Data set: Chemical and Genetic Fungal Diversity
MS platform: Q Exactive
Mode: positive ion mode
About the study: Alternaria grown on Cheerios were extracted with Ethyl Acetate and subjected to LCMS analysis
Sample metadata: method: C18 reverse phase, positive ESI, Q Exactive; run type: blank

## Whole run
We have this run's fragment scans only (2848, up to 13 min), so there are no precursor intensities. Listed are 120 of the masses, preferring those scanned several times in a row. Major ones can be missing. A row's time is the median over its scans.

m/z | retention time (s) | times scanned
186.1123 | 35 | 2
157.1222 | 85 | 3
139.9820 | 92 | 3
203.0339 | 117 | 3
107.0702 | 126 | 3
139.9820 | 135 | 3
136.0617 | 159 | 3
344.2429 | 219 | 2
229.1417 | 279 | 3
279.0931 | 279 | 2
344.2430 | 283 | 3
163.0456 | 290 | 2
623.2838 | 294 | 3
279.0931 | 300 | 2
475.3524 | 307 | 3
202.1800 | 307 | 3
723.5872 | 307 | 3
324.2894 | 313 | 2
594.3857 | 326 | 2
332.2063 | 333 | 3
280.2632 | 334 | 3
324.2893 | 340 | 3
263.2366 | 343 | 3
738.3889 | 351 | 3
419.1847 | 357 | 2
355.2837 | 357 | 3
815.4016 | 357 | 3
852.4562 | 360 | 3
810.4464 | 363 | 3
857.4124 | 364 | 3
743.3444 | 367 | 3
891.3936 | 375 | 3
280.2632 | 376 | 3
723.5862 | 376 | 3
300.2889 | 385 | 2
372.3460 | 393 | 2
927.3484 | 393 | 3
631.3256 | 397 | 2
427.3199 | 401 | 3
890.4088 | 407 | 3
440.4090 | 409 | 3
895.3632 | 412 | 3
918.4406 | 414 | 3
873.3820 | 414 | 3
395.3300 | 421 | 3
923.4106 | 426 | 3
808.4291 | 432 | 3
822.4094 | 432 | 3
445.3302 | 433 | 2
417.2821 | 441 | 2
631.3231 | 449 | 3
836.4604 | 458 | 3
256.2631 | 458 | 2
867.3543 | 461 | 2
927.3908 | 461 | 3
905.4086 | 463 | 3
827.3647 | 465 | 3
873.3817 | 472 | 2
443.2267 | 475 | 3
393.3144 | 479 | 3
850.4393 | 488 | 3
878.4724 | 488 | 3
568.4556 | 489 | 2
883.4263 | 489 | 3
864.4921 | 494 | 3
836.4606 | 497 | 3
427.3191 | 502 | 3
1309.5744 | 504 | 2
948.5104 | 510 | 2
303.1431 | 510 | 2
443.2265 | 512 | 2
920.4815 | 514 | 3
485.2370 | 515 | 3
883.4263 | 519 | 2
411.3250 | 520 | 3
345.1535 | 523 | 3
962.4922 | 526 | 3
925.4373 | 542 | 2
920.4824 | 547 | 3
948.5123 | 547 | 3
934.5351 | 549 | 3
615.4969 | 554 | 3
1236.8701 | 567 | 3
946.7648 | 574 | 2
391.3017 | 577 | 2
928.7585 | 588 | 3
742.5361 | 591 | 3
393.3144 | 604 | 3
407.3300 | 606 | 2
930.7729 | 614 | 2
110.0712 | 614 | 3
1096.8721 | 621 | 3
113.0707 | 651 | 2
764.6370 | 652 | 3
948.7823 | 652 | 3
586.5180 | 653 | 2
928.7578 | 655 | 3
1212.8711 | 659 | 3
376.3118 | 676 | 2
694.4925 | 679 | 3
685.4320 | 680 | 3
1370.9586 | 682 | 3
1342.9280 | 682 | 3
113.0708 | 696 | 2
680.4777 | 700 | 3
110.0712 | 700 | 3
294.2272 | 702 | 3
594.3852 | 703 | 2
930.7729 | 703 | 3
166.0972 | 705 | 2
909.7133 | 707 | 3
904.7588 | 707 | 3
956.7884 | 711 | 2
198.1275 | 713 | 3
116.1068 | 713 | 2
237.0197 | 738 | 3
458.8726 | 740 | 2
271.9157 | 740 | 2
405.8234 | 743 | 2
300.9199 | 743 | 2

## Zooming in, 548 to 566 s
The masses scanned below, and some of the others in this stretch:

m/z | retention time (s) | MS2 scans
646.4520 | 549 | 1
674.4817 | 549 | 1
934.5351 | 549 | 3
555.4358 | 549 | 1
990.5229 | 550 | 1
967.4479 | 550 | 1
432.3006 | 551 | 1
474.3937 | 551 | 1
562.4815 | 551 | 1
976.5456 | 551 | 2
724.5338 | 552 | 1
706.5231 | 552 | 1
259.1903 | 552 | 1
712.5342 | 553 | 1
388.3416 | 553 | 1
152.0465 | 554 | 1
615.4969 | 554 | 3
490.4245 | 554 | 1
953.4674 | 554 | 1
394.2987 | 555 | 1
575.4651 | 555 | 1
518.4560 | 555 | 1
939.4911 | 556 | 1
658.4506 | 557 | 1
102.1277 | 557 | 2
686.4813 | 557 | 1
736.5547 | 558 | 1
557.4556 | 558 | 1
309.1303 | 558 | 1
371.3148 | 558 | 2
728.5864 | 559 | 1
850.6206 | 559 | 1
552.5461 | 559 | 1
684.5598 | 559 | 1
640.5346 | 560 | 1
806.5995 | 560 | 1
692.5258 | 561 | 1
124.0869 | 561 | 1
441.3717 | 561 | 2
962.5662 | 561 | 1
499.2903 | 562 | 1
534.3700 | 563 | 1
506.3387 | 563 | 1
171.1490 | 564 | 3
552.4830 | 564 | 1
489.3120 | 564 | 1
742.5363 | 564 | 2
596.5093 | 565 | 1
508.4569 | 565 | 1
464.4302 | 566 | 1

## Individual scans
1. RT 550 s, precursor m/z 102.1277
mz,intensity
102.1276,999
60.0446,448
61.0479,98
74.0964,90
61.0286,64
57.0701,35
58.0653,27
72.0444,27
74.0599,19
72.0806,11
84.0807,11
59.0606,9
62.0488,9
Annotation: Composition C6H16N+; not identified further.

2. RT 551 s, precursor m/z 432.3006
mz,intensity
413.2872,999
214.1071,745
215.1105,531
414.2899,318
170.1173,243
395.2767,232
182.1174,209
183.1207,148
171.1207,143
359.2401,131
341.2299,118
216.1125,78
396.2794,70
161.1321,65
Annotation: Ion formula probably C26H40NO4+. The selected precursor is its M+2 isotope peak.

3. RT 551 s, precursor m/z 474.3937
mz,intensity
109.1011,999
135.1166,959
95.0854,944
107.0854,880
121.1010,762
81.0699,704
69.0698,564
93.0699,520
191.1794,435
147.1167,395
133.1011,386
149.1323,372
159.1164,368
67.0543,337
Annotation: Composition C30H52NO3+; not identified further.
Assigned peaks: 67.0543 = C5H7+ | 69.0698 = C5H9+ | 81.0699 = C6H9+ | 93.0699 = C7H9+ | 95.0854 = C7H11+ | 107.0854 = C8H11+ | 109.1011 = C8H13+ | 121.1010 = C9H13+ | 133.1011 = C10H13+ | 135.1166 = C10H15+ | 147.1167 = C11H15+ | 149.1323 = C11H17+ | 159.1164 = C12H15+ | 191.1794 = C14H23+

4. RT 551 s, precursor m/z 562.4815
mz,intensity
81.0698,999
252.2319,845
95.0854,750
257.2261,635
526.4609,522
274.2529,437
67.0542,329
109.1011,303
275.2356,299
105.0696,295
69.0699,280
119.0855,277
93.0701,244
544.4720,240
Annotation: Tentatively the lipid Cer 35:4;O3 (C35H63NO4, [M+H]+).
Assigned peaks: 67.0542 = C5H7+ | 69.0699 = C5H9+ | 81.0698 = C6H9+ | 93.0701 = C7H9+ | 95.0854 = C7H11+ | 105.0696 = C8H9+ | 109.1011 = C8H13+ | 119.0855 = C9H11+ | 252.2319 = C16H30NO+ | 257.2261 = C19H29+ | 274.2529 = C19H32N+ | 275.2356 = C19H31O+ | 526.4609 = C35H60NO2+ (loss of 2 H2O) | 544.4720 = C35H62NO3+ (loss of H2O)

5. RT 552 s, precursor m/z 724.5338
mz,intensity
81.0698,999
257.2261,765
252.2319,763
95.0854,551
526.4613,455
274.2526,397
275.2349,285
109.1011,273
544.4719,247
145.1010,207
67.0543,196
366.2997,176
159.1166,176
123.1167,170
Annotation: Probably HexCer 35:4;O3, C41H73NO9, as [M+H]+.
Assigned peaks: 67.0543 = C5H7+ | 81.0698 = C6H9+ | 95.0854 = C7H11+ | 109.1011 = C8H13+ | 123.1167 = C9H15+ | 145.1010 = C11H13+ | 159.1166 = C12H15+ | 252.2319 = C16H30NO+ | 257.2261 = C19H29+ | 274.2526 = C19H32N+ | 366.2997 = C22H40NO3+ | 526.4613 = C35H60NO2+ (loss of C6H14O7) | 544.4719 = C35H62NO3+ (loss of C6H12O6)

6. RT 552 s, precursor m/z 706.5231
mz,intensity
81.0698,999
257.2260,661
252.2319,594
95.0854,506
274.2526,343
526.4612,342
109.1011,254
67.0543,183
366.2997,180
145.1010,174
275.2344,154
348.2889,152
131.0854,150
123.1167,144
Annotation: Comes out with scan 5, and together they fit one molecule, C41H73NO9, as [M+H]+ there and [M+H-H2O]+ here. Without that clue: Ion formula probably C39H73NNaO8+. A better scan would help confirm this.
Assigned peaks: 67.0543 = C5H7+ | 81.0698 = C6H9+ | 95.0854 = C7H11+ | 109.1011 = C8H13+ | 123.1167 = C9H15+ | 131.0854 = C10H11+ | 145.1010 = C11H13+ | 252.2319 = C16H30NO+ | 257.2260 = C19H29+ | 274.2526 = C19H32N+ | 275.2344 = C17H32NaO+ | 348.2889 = C22H38NO2+ | 366.2997 = C22H40NO3+

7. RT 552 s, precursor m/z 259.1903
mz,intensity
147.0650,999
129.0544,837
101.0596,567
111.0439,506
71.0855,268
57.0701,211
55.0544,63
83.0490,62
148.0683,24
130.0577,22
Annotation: Likely Mono(2-ethylhexyl) adipate, CCCCC(CC)COC(=O)CCCCC(=O)O or a close isomer (C14H26O4, [M+H]+).
Ranked candidates for C14H26O4 [M+H]+: Mono(2-ethylhexyl) adipate, CCCCC(CC)COC(=O)CCCCC(=O)O 40% | Diisobutyl adipate, CC(C)COC(=O)CCCCC(=O)OCC(C)C 4% | something else 56%
Assigned peaks: 55.0544 = C4H7+ | 57.0701 = C4H9+ | 71.0855 = C5H11+ (loss of C9H16O4) | 83.0490 = C5H7O+ (loss of C9H20O3) | 101.0596 = C5H9O2+ (loss of C9H18O2) | 111.0439 = C6H7O2+ | 129.0544 = C6H9O3+ (loss of C8H18O) | 147.0650 = C6H11O4+ (loss of C8H16)

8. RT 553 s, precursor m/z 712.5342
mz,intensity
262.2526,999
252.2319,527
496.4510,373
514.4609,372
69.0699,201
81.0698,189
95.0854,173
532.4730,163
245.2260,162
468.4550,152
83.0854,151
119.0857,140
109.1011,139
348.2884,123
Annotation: Probably HexCer 34:3;O3, C40H73NO9, as [M+H]+.
Assigned peaks: 69.0699 = C5H9+ | 81.0698 = C6H9+ | 83.0854 = C6H11+ | 95.0854 = C7H11+ | 109.1011 = C8H13+ | 119.0857 = C9H11+ | 245.2260 = C18H29+ | 252.2319 = C16H30NO+ | 262.2526 = C18H32N+ | 348.2884 = C22H38NO2+ | 468.4550 = C33H58N+ | 514.4609 = C34H60NO2+ (loss of C6H14O7) | 532.4730 = C34H62NO3+ (loss of C6H12O6)

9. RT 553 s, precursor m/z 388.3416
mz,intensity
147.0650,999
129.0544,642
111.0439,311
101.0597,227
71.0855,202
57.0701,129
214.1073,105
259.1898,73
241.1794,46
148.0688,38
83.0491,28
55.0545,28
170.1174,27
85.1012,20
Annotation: Di(2-ethylhexyl) adipate, CCCCC(CC)COC(=O)CCCCC(=O)OCC(CC)CCCC; C22H42O4, [M+NH4]+. No standard was run.
Ranked candidates for C22H42O4 [M+NH4]+: Di(2-ethylhexyl) adipate, CCCCC(CC)COC(=O)CCCCC(=O)OCC(CC)CCCC 92% | something else 8%
Assigned peaks: 57.0701 = C4H9+ | 71.0855 = C5H11+ | 101.0597 = C5H9O2+ | 111.0439 = C6H7O2+ | 129.0544 = C6H9O3+ | 147.0650 = C6H11O4+ | 259.1898 = C14H27O4+ (loss of C8H19N)

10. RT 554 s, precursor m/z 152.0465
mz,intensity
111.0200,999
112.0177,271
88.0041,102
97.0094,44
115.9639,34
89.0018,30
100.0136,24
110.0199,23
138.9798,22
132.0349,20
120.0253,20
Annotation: Ion formula probably C6H11KNO+. Another ion of the same compound would help confirm this.
Assigned peaks: 111.0200 = C4H8KO+ (loss of C2H3N)

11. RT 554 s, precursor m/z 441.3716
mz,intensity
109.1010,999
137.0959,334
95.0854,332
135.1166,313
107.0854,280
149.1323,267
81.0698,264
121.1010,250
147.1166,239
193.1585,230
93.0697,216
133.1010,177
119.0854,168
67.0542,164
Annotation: Ion C30H49O2+, likely [M+H]+ of C30H48O2; structure open.
Assigned peaks: 67.0542 = C5H7+ | 81.0698 = C6H9+ | 93.0697 = C7H9+ | 95.0854 = C7H11+ | 107.0854 = C8H11+ | 109.1010 = C8H13+ | 119.0854 = C9H11+ | 121.1010 = C9H13+ | 133.1010 = C10H13+ | 135.1166 = C10H15+ | 137.0959 = C9H13O+ | 147.1166 = C11H15+ | 149.1323 = C11H17+ | 193.1585 = C13H21O+

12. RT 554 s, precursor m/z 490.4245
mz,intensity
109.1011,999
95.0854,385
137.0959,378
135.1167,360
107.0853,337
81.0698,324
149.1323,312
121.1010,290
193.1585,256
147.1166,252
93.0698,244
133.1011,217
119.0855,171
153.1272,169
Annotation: Composition C31H56NO3+; not identified further.
Assigned peaks: 81.0698 = C6H9+ | 93.0698 = C7H9+ | 95.0854 = C7H11+ | 107.0853 = C8H11+ | 109.1011 = C8H13+ | 119.0855 = C9H11+ | 121.1010 = C9H13+ | 133.1011 = C10H13+ | 135.1167 = C10H15+ | 137.0959 = C9H13O+ | 147.1166 = C11H15+ | 149.1323 = C11H17+ | 153.1272 = C10H17O+ | 193.1585 = C13H21O+

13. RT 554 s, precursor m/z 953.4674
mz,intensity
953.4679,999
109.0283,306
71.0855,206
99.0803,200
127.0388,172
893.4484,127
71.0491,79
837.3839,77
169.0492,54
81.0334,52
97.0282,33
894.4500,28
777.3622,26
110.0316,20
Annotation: Ion formula probably C46H74NaO19+.
Assigned peaks: 71.0491 = C4H7O+ | 71.0855 = C5H11+ | 81.0334 = C5H5O+ | 97.0282 = C5H5O2+ | 99.0803 = C6H11O+ | 109.0283 = C6H5O2+ | 127.0388 = C6H7O3+ | 169.0492 = C8H9O4+ | 837.3839 = C40H62NaO17+ (loss of C6H12O2) | 893.4484 = C44H70NaO17+ (loss of C2H4O2) | 953.4679 = C46H74NaO19+ precursor

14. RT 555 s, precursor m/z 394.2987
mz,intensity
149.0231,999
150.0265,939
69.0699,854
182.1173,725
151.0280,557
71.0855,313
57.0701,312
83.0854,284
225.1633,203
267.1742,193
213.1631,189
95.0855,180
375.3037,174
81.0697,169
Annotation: Fragments with one fitting formula: 95.0855 C7H11+, 83.0854 C6H11+, 81.0697 C6H9+, 71.0855 C5H11+, 69.0699 C5H9+, 57.0701 C4H9+. Formula: undetermined. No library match.

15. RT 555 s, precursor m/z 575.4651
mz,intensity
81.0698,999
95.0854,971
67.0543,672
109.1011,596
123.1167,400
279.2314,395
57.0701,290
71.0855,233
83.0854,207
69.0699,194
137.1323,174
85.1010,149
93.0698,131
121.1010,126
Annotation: Ion formula probably C36H63O5+.
Assigned peaks: 57.0701 = C4H9+ | 67.0543 = C5H7+ | 69.0699 = C5H9+ | 71.0855 = C5H11+ | 81.0698 = C6H9+ | 83.0854 = C6H11+ | 85.1010 = C6H13+ | 93.0698 = C7H9+ | 95.0854 = C7H11+ | 109.1011 = C8H13+ | 121.1010 = C9H13+ | 123.1167 = C9H15+ | 137.1323 = C10H17+ | 279.2314 = C18H31O2+

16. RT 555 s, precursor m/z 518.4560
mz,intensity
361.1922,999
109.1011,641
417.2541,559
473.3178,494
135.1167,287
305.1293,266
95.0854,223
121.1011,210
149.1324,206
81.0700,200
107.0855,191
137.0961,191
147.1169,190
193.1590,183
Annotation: Fragments with one fitting formula: 149.1324 C11H17+, 147.1169 C11H15+, 137.0961 C9H13O+, 135.1167 C10H15+, 121.1011 C9H13+, 109.1011 C8H13+, 107.0855 C8H11+, 95.0854 C7H11+, 81.0700 C6H9+. Formula: undetermined. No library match.

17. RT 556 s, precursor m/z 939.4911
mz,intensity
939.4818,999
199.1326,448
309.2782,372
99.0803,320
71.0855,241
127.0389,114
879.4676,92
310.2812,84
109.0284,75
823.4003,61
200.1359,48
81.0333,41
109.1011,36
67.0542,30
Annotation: Fragments with one fitting formula: 127.0389 C6H7O3+, 109.1011 C8H13+, 109.0284 C6H5O2+, 99.0803 C6H11O+, 81.0333 C5H5O+, 71.0855 C5H11+, 67.0542 C5H7+. Formula: undetermined. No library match.

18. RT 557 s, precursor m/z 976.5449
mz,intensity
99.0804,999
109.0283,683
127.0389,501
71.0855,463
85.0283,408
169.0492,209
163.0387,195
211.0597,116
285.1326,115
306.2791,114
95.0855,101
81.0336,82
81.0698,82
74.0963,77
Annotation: Ion C48H82NO19+, likely [M+NH4]+ of C48H78O19; structure open.
Assigned peaks: 71.0855 = C5H11+ | 81.0336 = C5H5O+ | 81.0698 = C6H9+ | 85.0283 = C4H5O2+ | 95.0855 = C7H11+ | 99.0804 = C6H11O+ | 109.0283 = C6H5O2+ | 127.0389 = C6H7O3+ | 163.0387 = C9H7O3+ | 169.0492 = C8H9O4+ | 211.0597 = C10H11O5+ | 285.1326 = C14H21O6+ | 306.2791 = C20H36NO+

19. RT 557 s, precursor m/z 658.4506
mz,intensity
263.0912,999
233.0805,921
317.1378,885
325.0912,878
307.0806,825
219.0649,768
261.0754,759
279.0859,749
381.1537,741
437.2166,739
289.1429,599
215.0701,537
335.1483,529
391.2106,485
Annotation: Ion formula probably C35H64NO10+.
Assigned peaks: 215.0701 = C13H11O3+ | 219.0649 = C12H11O4+ | 233.0805 = C13H13O4+ | 261.0754 = C14H13O5+ | 263.0912 = C14H15O5+ | 279.0859 = C14H15O6+ | 289.1429 = C17H21O4+ | 307.0806 = C15H15O7+ | 317.1378 = C18H21O5+ | 325.0912 = C15H17O8+ | 335.1483 = C18H23O6+

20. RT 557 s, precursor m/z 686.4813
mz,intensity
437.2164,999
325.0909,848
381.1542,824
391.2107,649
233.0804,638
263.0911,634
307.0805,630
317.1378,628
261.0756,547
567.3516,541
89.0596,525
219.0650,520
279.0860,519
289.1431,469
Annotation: Fragments with one fitting formula: 89.0596 C4H9O2+. Formula: undetermined. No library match.

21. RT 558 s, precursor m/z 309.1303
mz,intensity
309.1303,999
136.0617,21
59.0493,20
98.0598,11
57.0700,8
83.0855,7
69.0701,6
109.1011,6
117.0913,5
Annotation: Ion C14H22NaO6+, likely [M+Na]+ of C14H22O6; structure open. A better scan would help confirm this.
Assigned peaks: 57.0700 = C4H9+ | 59.0493 = C3H7O+ | 69.0701 = C5H9+ | 83.0855 = C6H11+ | 109.1011 = C8H13+ | 117.0913 = C6H13O2+ (loss of C8H9NaO4) | 309.1303 = C14H22NaO6+ precursor

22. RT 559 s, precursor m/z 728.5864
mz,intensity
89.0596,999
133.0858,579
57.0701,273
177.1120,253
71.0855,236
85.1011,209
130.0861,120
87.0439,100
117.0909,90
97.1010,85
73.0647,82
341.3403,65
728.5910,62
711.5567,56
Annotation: [M+NH4]+ of C38H78O11; a weak lead is CCCCCCCCCCCCCCCCCCOCCOCCOCCOCCOCCOCCOCCOCCOCCOCCO or something close to it. Likely class: Organooxygen compounds.
Assigned peaks: 57.0701 = C4H9+ | 71.0855 = C5H11+ | 73.0647 = C4H9O+ | 85.1011 = C6H13+ | 87.0439 = C4H7O2+ | 97.1010 = C7H13+ | 117.0909 = C6H13O2+ | 341.3403 = C22H45O2+ | 728.5910 = C38H82NO11+ precursor

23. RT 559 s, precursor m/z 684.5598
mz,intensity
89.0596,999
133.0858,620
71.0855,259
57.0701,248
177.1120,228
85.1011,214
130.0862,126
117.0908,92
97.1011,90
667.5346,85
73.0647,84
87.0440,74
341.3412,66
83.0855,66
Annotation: Composition C36H78NO10+; not identified further.
Assigned peaks: 57.0701 = C4H9+ | 71.0855 = C5H11+ | 73.0647 = C4H9O+ | 83.0855 = C6H11+ | 85.1011 = C6H13+ | 87.0440 = C4H7O2+ | 97.1011 = C7H13+ | 117.0908 = C6H13O2+ | 341.3412 = C22H45O2+ | 667.5346 = C36H75O10+ (loss of NH3)

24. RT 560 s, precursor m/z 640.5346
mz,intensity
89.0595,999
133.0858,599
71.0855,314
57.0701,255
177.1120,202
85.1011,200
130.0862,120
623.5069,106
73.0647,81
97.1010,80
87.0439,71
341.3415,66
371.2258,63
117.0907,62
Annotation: [M+NH4]+ of C34H70O9; a weak lead is CCCCCCCCCCCCCCCCCCOCCOCCOCCOCCOCCOCCOCCOCCO or something close to it.
Assigned peaks: 57.0701 = C4H9+ | 71.0855 = C5H11+ | 73.0647 = C4H9O+ | 85.1011 = C6H13+ | 87.0439 = C4H7O2+ | 97.1010 = C7H13+ | 117.0907 = C6H13O2+ | 341.3415 = C22H45O2+ | 371.2258 = C16H35O9+ | 623.5069 = C34H71O9+ (loss of NH3)

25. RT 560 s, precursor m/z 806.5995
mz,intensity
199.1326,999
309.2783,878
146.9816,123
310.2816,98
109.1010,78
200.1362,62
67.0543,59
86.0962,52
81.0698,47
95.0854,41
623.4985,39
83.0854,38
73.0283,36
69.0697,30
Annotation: Fragments with one fitting formula: 109.1010 C8H13+, 86.0962 C5H12N+, 67.0543 C5H7+. Formula: undetermined. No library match.

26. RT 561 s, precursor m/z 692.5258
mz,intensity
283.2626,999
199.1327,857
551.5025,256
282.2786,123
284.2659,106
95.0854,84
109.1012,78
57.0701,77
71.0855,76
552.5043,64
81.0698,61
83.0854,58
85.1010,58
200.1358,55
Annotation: Fragments with one fitting formula: 109.1012 C8H13+, 95.0854 C7H11+, 85.1010 C6H13+, 83.0854 C6H11+, 81.0698 C6H9+, 71.0855 C5H11+, 57.0701 C4H9+. Candidate ion formulas, none certain: C44H70NO5+, score 0.10. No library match.

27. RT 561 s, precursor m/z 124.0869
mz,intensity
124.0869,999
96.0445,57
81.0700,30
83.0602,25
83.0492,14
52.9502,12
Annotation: Composition C6H10N3+; not identified further.

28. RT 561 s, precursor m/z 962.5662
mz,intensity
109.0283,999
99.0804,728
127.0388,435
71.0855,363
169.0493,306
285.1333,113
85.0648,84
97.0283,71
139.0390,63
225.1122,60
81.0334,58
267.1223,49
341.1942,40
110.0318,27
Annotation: Fragments with one fitting formula: 169.0493 C8H9O4+, 139.0390 C7H7O3+, 127.0388 C6H7O3+, 109.0283 C6H5O2+, 99.0804 C6H11O+, 97.0283 C5H5O2+, 85.0648 C5H9O+, 81.0334 C5H5O+, 71.0855 C5H11+. Formula: undetermined. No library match.

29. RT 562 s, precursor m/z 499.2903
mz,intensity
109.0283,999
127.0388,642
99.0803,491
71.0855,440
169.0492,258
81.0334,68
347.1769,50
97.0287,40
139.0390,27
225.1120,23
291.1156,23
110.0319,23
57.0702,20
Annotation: Ion formula probably C26H43O9+.
Ranked candidates for C26H44O10 [M+H-H2O]+: CCC(C)CC(=O)OC1C(O)OC(COC(C)=O)C(OC(=O)CC(C)CC)C1OC(=O)CC(C)CC 20% | CCCCCC(=O)OC1C(O)OC(COC(C)=O)C(OC(=O)CCCCC)C1OC(=O)CCCCC 10% | something else 70%
Assigned peaks: 71.0855 = C5H11+ | 81.0334 = C5H5O+ | 99.0803 = C6H11O+ | 109.0283 = C6H5O2+ | 127.0388 = C6H7O3+ | 169.0492 = C8H9O4+

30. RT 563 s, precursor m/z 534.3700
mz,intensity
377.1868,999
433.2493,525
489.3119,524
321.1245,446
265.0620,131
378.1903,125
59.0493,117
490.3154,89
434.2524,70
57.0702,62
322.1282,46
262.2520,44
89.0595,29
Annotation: Losses from the precursor: C2H7N to 489.3119. Fragments with one fitting formula: 59.0493 C3H7O+, 57.0702 C4H9+. Candidate ion formulas, none certain: C31H53NO4P+, score 0.16. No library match.

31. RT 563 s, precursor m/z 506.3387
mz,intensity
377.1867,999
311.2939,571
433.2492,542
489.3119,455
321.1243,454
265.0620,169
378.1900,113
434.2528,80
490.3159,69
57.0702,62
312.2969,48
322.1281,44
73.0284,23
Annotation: Ion formula probably C29H49NO4P+.
Assigned peaks: 57.0702 = C4H9+ | 265.0620 = C13H14O4P+ | 321.1243 = C17H22O4P+ (loss of C12H27N) | 377.1867 = C21H30O4P+ (loss of C8H19N) | 433.2492 = C25H38O4P+ (loss of C4H11N) | 489.3119 = C29H46O4P+ (loss of NH3)

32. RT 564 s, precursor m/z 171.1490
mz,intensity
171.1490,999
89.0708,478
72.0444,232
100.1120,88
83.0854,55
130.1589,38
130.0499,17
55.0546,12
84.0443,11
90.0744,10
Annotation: [M+H]+ of C9H18N2O; best candidate, uncertain: 3-Cyclohexyl-1,1-dimethylurea, CN(C)C(=O)NC1CCCCC1.
Ranked candidates for C9H18N2O [M+H]+: 3-Cyclohexyl-1,1-dimethylurea, CN(C)C(=O)NC1CCCCC1 52% | something else 48%
Assigned peaks: 72.0444 = C3H6NO+ (loss of C6H13N) | 83.0854 = C6H11+ (loss of C3H8N2O) | 89.0708 = C3H9N2O+ (loss of C6H10) | 100.1120 = C6H14N+ (loss of C3H5NO) | 171.1490 = C9H19N2O+ precursor

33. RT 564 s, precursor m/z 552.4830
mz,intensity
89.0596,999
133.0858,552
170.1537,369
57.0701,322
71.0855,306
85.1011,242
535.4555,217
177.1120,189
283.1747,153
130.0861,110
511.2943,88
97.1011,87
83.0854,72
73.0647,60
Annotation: Composition C30H66NO7+; not identified further.
Assigned peaks: 57.0701 = C4H9+ | 71.0855 = C5H11+ | 73.0647 = C4H9O+ | 83.0854 = C6H11+ | 85.1011 = C6H13+ | 97.1011 = C7H13+ | 170.1537 = C10H20NO+ | 283.1747 = C12H27O7+ | 535.4555 = C30H63O7+ (loss of NH3)

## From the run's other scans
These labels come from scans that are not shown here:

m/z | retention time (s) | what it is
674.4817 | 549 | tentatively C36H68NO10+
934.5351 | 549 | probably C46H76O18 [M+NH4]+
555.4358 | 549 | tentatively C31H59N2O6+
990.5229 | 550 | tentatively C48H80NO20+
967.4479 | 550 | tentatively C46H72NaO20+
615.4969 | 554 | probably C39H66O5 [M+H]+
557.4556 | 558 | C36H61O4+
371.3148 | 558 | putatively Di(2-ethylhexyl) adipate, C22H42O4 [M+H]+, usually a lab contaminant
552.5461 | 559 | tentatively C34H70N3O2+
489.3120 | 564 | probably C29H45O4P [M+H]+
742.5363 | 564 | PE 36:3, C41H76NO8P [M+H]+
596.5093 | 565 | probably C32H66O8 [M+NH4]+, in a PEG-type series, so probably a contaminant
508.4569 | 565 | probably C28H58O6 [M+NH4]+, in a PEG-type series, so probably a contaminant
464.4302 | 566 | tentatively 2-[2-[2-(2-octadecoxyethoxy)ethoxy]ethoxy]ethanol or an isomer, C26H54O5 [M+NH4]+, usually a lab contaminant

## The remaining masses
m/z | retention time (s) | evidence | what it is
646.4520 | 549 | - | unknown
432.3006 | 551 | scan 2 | perhaps an isotope peak of C26H40NO4+
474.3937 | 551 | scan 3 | C30H52NO3+
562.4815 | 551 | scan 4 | tentatively Cer 35:4;O3, C35H63NO4 [M+H]+
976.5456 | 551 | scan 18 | probably C48H78O19 [M+NH4]+
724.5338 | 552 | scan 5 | likely HexCer 35:4;O3, C41H73NO9 [M+H]+
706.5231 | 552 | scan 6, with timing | tentatively C39H73NNaO8+, though it may just be [M+H-H2O]+ of the molecule that gives 724.5338 (likely HexCer 35:4;O3)
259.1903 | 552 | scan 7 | likely Mono(2-ethylhexyl) adipate or an isomer, C14H26O4 [M+H]+, usually a lab contaminant
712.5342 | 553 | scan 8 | likely HexCer 34:3;O3, C40H73NO9 [M+H]+
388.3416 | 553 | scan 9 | Di(2-ethylhexyl) adipate, C22H42O4 [M+NH4]+, usually a lab contaminant
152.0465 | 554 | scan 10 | tentatively C6H11KNO+
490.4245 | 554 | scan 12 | C31H56NO3+
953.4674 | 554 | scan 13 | tentatively C46H74NaO19+
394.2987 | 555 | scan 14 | unknown
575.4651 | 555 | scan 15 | tentatively C36H63O5+
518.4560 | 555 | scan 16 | unknown
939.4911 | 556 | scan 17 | unknown
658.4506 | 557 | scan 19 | tentatively C35H64NO10+
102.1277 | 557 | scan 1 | probably C6H16N+
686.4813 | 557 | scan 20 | unknown
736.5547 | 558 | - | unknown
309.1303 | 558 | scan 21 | probably C14H22O6 [M+Na]+
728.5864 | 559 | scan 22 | tentatively CCCCCCCCCCCCCCCCCCOCCOCCOCCOCCOCCOCCOCCOCCOCCOCCO or an isomer, C38H78O11 [M+NH4]+, usually a lab contaminant
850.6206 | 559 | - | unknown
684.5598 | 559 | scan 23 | C36H78NO10+, in a PEG-type series, so probably a contaminant
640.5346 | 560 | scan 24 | tentatively CCCCCCCCCCCCCCCCCCOCCOCCOCCOCCOCCOCCOCCOCCO or an isomer, C34H70O9 [M+NH4]+, usually a lab contaminant
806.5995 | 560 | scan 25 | unknown
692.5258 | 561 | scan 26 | unknown
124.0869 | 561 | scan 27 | probably C6H10N3+
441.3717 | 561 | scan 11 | probably C30H48O2 [M+H]+
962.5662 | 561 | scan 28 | unknown
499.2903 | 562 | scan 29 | tentatively C26H43O9+
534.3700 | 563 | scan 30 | unknown
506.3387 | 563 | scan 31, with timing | probably [M+NH4]+ of the molecule that gives 489.3120 (C29H45O4P)
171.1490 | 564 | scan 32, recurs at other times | tentatively 3-Cyclohexyl-1,1-dimethylurea, C9H18N2O [M+H]+ (perhaps background, or a peak's tail)
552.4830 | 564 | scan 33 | C30H66NO7+, in a PEG-type series, so probably a contaminant

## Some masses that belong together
- At 564 s, 2 masses probably come from one molecule, C29H45O4P: 489.3120 [M+H]+ and 506.3387 [M+NH4]+.